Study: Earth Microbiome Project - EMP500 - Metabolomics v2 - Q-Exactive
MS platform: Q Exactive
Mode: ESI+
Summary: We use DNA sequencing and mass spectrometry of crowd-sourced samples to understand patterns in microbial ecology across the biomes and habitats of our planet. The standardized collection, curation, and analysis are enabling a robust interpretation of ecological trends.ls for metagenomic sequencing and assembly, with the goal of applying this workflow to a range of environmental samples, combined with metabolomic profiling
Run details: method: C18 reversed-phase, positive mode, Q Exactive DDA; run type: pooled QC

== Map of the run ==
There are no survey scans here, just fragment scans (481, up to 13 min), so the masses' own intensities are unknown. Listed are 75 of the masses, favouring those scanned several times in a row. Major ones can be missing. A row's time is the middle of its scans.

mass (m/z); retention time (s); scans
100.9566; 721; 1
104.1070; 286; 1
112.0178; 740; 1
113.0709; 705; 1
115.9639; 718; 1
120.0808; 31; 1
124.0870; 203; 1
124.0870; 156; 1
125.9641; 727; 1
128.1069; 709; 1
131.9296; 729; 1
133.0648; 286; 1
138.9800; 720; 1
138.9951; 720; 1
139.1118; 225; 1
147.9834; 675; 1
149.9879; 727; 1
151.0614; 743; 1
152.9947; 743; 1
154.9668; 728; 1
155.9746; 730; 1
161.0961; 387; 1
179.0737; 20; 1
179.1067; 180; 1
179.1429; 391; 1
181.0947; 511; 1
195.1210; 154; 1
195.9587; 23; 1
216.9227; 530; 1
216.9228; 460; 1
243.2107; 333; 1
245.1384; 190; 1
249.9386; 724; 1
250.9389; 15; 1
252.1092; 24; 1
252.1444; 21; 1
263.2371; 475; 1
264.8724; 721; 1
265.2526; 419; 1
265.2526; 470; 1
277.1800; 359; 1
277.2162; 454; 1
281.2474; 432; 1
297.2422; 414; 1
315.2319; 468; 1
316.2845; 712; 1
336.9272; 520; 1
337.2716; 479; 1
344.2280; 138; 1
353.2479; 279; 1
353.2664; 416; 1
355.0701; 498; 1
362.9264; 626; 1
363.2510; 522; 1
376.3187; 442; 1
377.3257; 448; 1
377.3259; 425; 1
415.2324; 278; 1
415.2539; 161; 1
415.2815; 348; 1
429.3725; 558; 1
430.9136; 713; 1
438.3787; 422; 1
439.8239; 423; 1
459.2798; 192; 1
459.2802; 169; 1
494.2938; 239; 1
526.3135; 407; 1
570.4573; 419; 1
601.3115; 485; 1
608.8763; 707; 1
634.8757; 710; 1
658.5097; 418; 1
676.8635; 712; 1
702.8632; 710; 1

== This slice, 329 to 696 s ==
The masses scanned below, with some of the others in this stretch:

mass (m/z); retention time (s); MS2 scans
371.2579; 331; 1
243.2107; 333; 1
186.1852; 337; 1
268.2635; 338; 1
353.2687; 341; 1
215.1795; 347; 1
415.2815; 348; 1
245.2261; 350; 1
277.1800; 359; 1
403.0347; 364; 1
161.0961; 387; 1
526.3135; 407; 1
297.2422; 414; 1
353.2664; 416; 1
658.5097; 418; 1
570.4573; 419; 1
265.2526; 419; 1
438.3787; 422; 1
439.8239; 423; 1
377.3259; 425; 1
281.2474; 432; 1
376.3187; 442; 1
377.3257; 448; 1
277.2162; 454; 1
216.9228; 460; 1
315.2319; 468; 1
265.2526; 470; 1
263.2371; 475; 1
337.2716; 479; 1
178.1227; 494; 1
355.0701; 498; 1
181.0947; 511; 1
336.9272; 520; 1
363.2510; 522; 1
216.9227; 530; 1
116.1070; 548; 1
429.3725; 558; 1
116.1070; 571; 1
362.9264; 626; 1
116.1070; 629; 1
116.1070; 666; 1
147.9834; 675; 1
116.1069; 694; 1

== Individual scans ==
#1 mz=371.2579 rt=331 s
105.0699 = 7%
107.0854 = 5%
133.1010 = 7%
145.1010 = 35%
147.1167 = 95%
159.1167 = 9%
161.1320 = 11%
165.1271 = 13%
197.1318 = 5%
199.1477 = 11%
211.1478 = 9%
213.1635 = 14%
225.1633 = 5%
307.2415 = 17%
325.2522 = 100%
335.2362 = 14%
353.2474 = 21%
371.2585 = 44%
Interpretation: The ion is C24H35O3+. Likely class: Steroids and steroid derivatives.
Assigned peaks:
  105.0699 C8H9+
  107.0854 C8H11+
  133.1010 C10H13+
  145.1010 C11H13+
  147.1167 C11H15+
  159.1167 C12H15+
  161.1320 C12H17+
  165.1271 C11H17O+
  197.1318 C15H17+
  199.1477 C15H19+
  211.1478 C16H19+
  213.1635 C16H21+
  225.1633 C17H21+
  307.2415 C23H31+ (CH2O2 + H2O lost)
  325.2522 C23H33O+ (CH2O2 lost)
  335.2362 C24H31O+ (2 H2O lost)
  353.2474 C24H33O2+ (H2O lost)
  371.2585 C24H35O3+ precursor

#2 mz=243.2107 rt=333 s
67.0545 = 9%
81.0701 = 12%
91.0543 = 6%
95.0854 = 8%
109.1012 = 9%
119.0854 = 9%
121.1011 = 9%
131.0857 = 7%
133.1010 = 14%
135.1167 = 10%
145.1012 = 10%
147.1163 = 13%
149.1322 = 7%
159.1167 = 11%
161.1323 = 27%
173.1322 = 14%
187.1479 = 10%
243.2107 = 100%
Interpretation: The ion is C18H27+.
Assigned peaks:
  67.0545 C5H7+
  81.0701 C6H9+
  91.0543 C7H7+
  95.0854 C7H11+
  109.1012 C8H13+
  119.0854 C9H11+
  121.1011 C9H13+
  131.0857 C10H11+
  133.1010 C10H13+
  135.1167 C10H15+
  145.1012 C11H13+ (C7H14 lost)
  147.1163 C11H15+ (C7H12 lost)
  149.1322 C11H17+ (C7H10 lost)
  159.1167 C12H15+ (C6H12 lost)
  161.1323 C12H17+ (C6H10 lost)
  173.1322 C13H17+ (C5H10 lost)
  187.1479 C14H19+ (C4H8 lost)
  243.2107 C18H27+ precursor

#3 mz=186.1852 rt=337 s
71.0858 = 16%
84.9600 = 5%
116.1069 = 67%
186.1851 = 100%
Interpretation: Ion C11H24NO+, likely [M+H]+ of C11H23NO; structure open.
Assigned peaks:
  71.0858 C5H11+
  116.1069 C6H14NO+ (C5H10 lost)
  186.1851 C11H24NO+ precursor
Chance of each structure for C11H23NO [M+H]+:
  CCC(C)CNC(=O)C(C)C(C)C (in silico) (12%)
  N-[(2S)-2-methylbutyl]hexanamide, CCCCCC(=O)NCC(C)CC (8%)
  3-methyl-N-(2-methylbutyl)pentanamide, CCC(C)CNC(=O)CC(C)CC (8%)
  N-pentylhexanamide, CCCCCNC(=O)CCCCC (7%)
  none of these (65%)

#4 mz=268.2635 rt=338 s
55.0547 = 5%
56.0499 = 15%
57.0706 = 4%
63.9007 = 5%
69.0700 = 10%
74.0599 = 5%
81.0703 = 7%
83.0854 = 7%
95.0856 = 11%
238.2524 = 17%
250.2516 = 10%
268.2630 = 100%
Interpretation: The ion is C17H34NO+.
Assigned peaks:
  55.0547 C4H7+
  56.0499 C3H6N+
  57.0706 C4H9+
  69.0700 C5H9+
  74.0599 C3H8NO+
  81.0703 C6H9+
  83.0854 C6H11+
  95.0856 C7H11+
  238.2524 C16H32N+ (CH2O lost)
  268.2630 C17H34NO+ precursor

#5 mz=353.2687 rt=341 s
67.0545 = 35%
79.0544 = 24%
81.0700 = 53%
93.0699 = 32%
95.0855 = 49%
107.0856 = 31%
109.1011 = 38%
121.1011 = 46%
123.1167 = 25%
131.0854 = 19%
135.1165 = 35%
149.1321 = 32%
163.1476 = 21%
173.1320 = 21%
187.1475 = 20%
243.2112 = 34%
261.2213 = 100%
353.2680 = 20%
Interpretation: The ion is C21H37O4+. Likely class: Fatty Acyls.
Assigned peaks:
  67.0545 C5H7+
  79.0544 C6H7+
  81.0700 C6H9+
  93.0699 C7H9+
  95.0855 C7H11+
  107.0856 C8H11+
  109.1011 C8H13+
  121.1011 C9H13+
  123.1167 C9H15+
  131.0854 C10H11+
  135.1165 C10H15+
  149.1321 C11H17+
  163.1476 C12H19+
  173.1320 C13H17+
  187.1475 C14H19+
  243.2112 C18H27+
  261.2213 C18H29O+ (C3H8O3 lost)
  353.2680 C21H37O4+ precursor

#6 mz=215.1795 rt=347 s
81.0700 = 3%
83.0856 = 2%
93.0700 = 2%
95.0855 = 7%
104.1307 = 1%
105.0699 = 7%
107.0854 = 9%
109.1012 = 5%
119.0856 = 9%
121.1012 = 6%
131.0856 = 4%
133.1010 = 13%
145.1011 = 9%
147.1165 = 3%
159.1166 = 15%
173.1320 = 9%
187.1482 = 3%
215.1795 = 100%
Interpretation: The ion is C16H23+.
Assigned peaks:
  81.0700 C6H9+
  83.0856 C6H11+
  93.0700 C7H9+
  95.0855 C7H11+
  105.0699 C8H9+
  107.0854 C8H11+
  109.1012 C8H13+
  119.0856 C9H11+ (C7H12 lost)
  121.1012 C9H13+ (C7H10 lost)
  131.0856 C10H11+ (C6H12 lost)
  133.1010 C10H13+ (C6H10 lost)
  145.1011 C11H13+ (C5H10 lost)
  147.1165 C11H15+ (C5H8 lost)
  159.1166 C12H15+ (C4H8 lost)
  173.1320 C13H17+ (C3H6 lost)
  187.1482 C14H19+ (C2H4 lost)
  215.1795 C16H23+ precursor

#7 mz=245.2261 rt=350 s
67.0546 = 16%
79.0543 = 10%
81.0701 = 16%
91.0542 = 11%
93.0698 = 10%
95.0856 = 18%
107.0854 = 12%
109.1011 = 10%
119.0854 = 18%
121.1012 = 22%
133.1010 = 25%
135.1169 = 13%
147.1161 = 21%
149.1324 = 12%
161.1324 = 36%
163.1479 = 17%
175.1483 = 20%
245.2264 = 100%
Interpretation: The ion is C18H29+.
Assigned peaks:
  67.0546 C5H7+
  79.0543 C6H7+
  81.0701 C6H9+
  91.0542 C7H7+
  93.0698 C7H9+
  95.0856 C7H11+
  107.0854 C8H11+
  109.1011 C8H13+
  119.0854 C9H11+
  121.1012 C9H13+
  133.1010 C10H13+
  135.1169 C10H15+
  147.1161 C11H15+ (C7H14 lost)
  149.1324 C11H17+ (C7H12 lost)
  161.1324 C12H17+ (C6H12 lost)
  163.1479 C12H19+ (C6H10 lost)
  175.1483 C13H19+ (C5H10 lost)
  245.2264 C18H29+ precursor

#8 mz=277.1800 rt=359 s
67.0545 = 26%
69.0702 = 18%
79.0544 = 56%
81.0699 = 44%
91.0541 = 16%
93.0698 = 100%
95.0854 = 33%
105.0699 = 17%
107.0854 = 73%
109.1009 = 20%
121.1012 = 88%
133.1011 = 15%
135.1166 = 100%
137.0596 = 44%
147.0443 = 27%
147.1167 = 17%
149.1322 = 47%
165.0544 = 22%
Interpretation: The ion is C17H25O3+.
Assigned peaks:
  67.0545 C5H7+
  69.0702 C5H9+
  79.0544 C6H7+
  81.0699 C6H9+
  91.0541 C7H7+
  93.0698 C7H9+
  95.0854 C7H11+
  105.0699 C8H9+
  107.0854 C8H11+
  109.1009 C8H13+
  121.1012 C9H13+
  133.1011 C10H13+
  135.1166 C10H15+
  137.0596 C8H9O2+
  147.0443 C9H7O2+
  147.1167 C11H15+
  149.1322 C11H17+
  165.0544 C9H9O3+

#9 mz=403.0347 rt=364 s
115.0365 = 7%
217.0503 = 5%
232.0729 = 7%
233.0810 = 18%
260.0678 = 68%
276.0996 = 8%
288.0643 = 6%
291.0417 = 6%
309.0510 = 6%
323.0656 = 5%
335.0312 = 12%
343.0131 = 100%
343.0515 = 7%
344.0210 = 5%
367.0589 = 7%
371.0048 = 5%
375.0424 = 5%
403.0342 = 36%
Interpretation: Ion C17H17Cl2O7+, likely [M+H]+ of C17H16Cl2O7; structure open.
Assigned peaks:
  217.0503 C12H9O4+
  233.0810 C13H13O4+
  260.0678 C14H12O5+•
  291.0417 C15H12ClO4+
  335.0312 C16H12ClO6+
  343.0131 C15H13Cl2O5+ (C2H4O2 lost)
  403.0342 C17H17Cl2O7+ precursor
Chance of each structure for C17H16Cl2O7 [M+H]+:
  COC(=O)C(CC(=O)C(Cl)Cl)c1cc(=O)oc2c(OC)c(OC)ccc12 (in silico) (16%)
  none of these (84%)

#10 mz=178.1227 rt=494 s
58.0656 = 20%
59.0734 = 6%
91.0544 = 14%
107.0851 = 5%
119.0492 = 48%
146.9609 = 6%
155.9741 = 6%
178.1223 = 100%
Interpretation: The ion is C11H16NO+.
Assigned peaks:
  58.0656 C3H8N+
  91.0544 C7H7+ (C4H9NO lost)
  107.0851 C8H11+ (C3H5NO lost)
  119.0492 C8H7O+ (C3H9N lost)
  178.1223 C11H16NO+ precursor
Chance of each structure for C11H16NO [M]+:
  (3-formylphenyl)methyl-trimethylazanium, C[N+](C)(C)Cc1cccc(C=O)c1 (34%)
  (2-formylphenyl)methyl-trimethylazanium, C[N+](C)(C)Cc1ccccc1C=O (27%)
  trimethyl(phenacyl)azanium, C[N+](C)(C)CC(=O)c1ccccc1 (16%)
  (4-formylphenyl)methyl-trimethylazanium, C[N+](C)(C)Cc1ccc(C=O)cc1 (4%)
  none of these (19%)

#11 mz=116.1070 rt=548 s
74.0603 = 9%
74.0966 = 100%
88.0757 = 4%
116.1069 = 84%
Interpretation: The ion is C6H14NO+. Likely class: Carboxylic acids and derivatives.
Assigned peaks:
  74.0603 C3H8NO+ (C3H6 lost)
  74.0966 C4H12N+ (C2H2O lost)
  88.0757 C4H10NO+ (C2H4 lost)
  116.1069 C6H14NO+ precursor

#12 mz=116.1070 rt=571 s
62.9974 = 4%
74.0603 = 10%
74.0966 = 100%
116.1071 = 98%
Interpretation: The ion is C6H14NO+. Likely class: Carboxylic acids and derivatives.
Assigned peaks:
  74.0603 C3H8NO+ (C3H6 lost)
  74.0966 C4H12N+ (C2H2O lost)
  116.1071 C6H14NO+ precursor

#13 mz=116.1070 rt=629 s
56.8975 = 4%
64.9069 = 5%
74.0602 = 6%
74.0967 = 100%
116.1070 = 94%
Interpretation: The ion is C6H14NO+. Likely class: Carboxylic acids and derivatives.
Assigned peaks:
  74.0602 C3H8NO+ (C3H6 lost)
  74.0967 C4H12N+ (C2H2O lost)
  116.1070 C6H14NO+ precursor

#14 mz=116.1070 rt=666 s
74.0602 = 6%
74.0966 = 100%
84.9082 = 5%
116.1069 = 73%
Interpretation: The ion is C6H14NO+. Likely class: Carboxylic acids and derivatives.
Assigned peaks:
  74.0602 C3H8NO+ (C3H6 lost)
  74.0966 C4H12N+ (C2H2O lost)
  116.1069 C6H14NO+ precursor

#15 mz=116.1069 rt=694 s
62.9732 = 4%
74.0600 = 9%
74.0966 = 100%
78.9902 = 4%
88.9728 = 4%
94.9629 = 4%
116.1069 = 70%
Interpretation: The ion is C6H14NO+. Likely class: Carboxylic acids and derivatives.
Assigned peaks:
  74.0600 C3H8NO+ (C3H6 lost)
  74.0966 C4H12N+ (C2H2O lost)
  116.1069 C6H14NO+ precursor

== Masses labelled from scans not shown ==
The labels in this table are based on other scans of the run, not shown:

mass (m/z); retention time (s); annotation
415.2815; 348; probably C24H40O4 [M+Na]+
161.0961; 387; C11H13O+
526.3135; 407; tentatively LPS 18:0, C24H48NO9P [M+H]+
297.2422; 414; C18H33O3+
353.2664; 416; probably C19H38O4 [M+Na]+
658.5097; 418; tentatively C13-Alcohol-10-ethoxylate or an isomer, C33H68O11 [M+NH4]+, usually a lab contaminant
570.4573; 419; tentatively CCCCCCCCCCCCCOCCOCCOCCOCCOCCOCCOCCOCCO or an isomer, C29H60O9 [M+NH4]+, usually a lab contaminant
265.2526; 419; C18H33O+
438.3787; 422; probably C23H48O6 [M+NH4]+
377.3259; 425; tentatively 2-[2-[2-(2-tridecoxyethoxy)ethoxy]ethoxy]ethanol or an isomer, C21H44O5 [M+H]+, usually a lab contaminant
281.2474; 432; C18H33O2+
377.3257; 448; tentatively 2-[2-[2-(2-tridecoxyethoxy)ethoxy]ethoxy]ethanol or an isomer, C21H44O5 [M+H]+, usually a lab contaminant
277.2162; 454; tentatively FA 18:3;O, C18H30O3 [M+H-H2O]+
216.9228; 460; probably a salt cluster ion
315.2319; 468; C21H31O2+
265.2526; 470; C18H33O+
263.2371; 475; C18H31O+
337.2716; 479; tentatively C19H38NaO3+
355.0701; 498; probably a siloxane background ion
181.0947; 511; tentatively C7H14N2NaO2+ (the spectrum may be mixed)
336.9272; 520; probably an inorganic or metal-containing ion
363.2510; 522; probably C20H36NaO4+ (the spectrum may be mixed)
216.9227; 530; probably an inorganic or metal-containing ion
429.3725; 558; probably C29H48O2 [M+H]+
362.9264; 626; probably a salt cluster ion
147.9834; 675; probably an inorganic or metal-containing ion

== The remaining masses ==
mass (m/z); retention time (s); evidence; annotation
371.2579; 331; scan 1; C24H35O3+
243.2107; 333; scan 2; C18H27+
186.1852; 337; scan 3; probably C11H23NO [M+H]+
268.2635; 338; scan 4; C17H34NO+
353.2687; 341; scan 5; C21H37O4+
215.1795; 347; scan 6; C16H23+
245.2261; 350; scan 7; C18H29+
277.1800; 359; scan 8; C17H25O3+
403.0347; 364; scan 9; probably C17H16Cl2O7 [M+H]+
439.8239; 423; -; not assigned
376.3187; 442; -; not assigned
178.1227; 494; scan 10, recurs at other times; C11H16NO+ (perhaps background, or a peak's tail)
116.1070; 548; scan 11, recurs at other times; C6H14NO+ (perhaps background, or a peak's tail)
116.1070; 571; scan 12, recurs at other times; C6H14NO+ (perhaps background, or a peak's tail)
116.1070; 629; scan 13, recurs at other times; C6H14NO+ (perhaps background, or a peak's tail)
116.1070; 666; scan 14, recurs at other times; C6H14NO+ (perhaps background, or a peak's tail)
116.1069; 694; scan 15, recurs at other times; C6H14NO+ (perhaps background, or a peak's tail)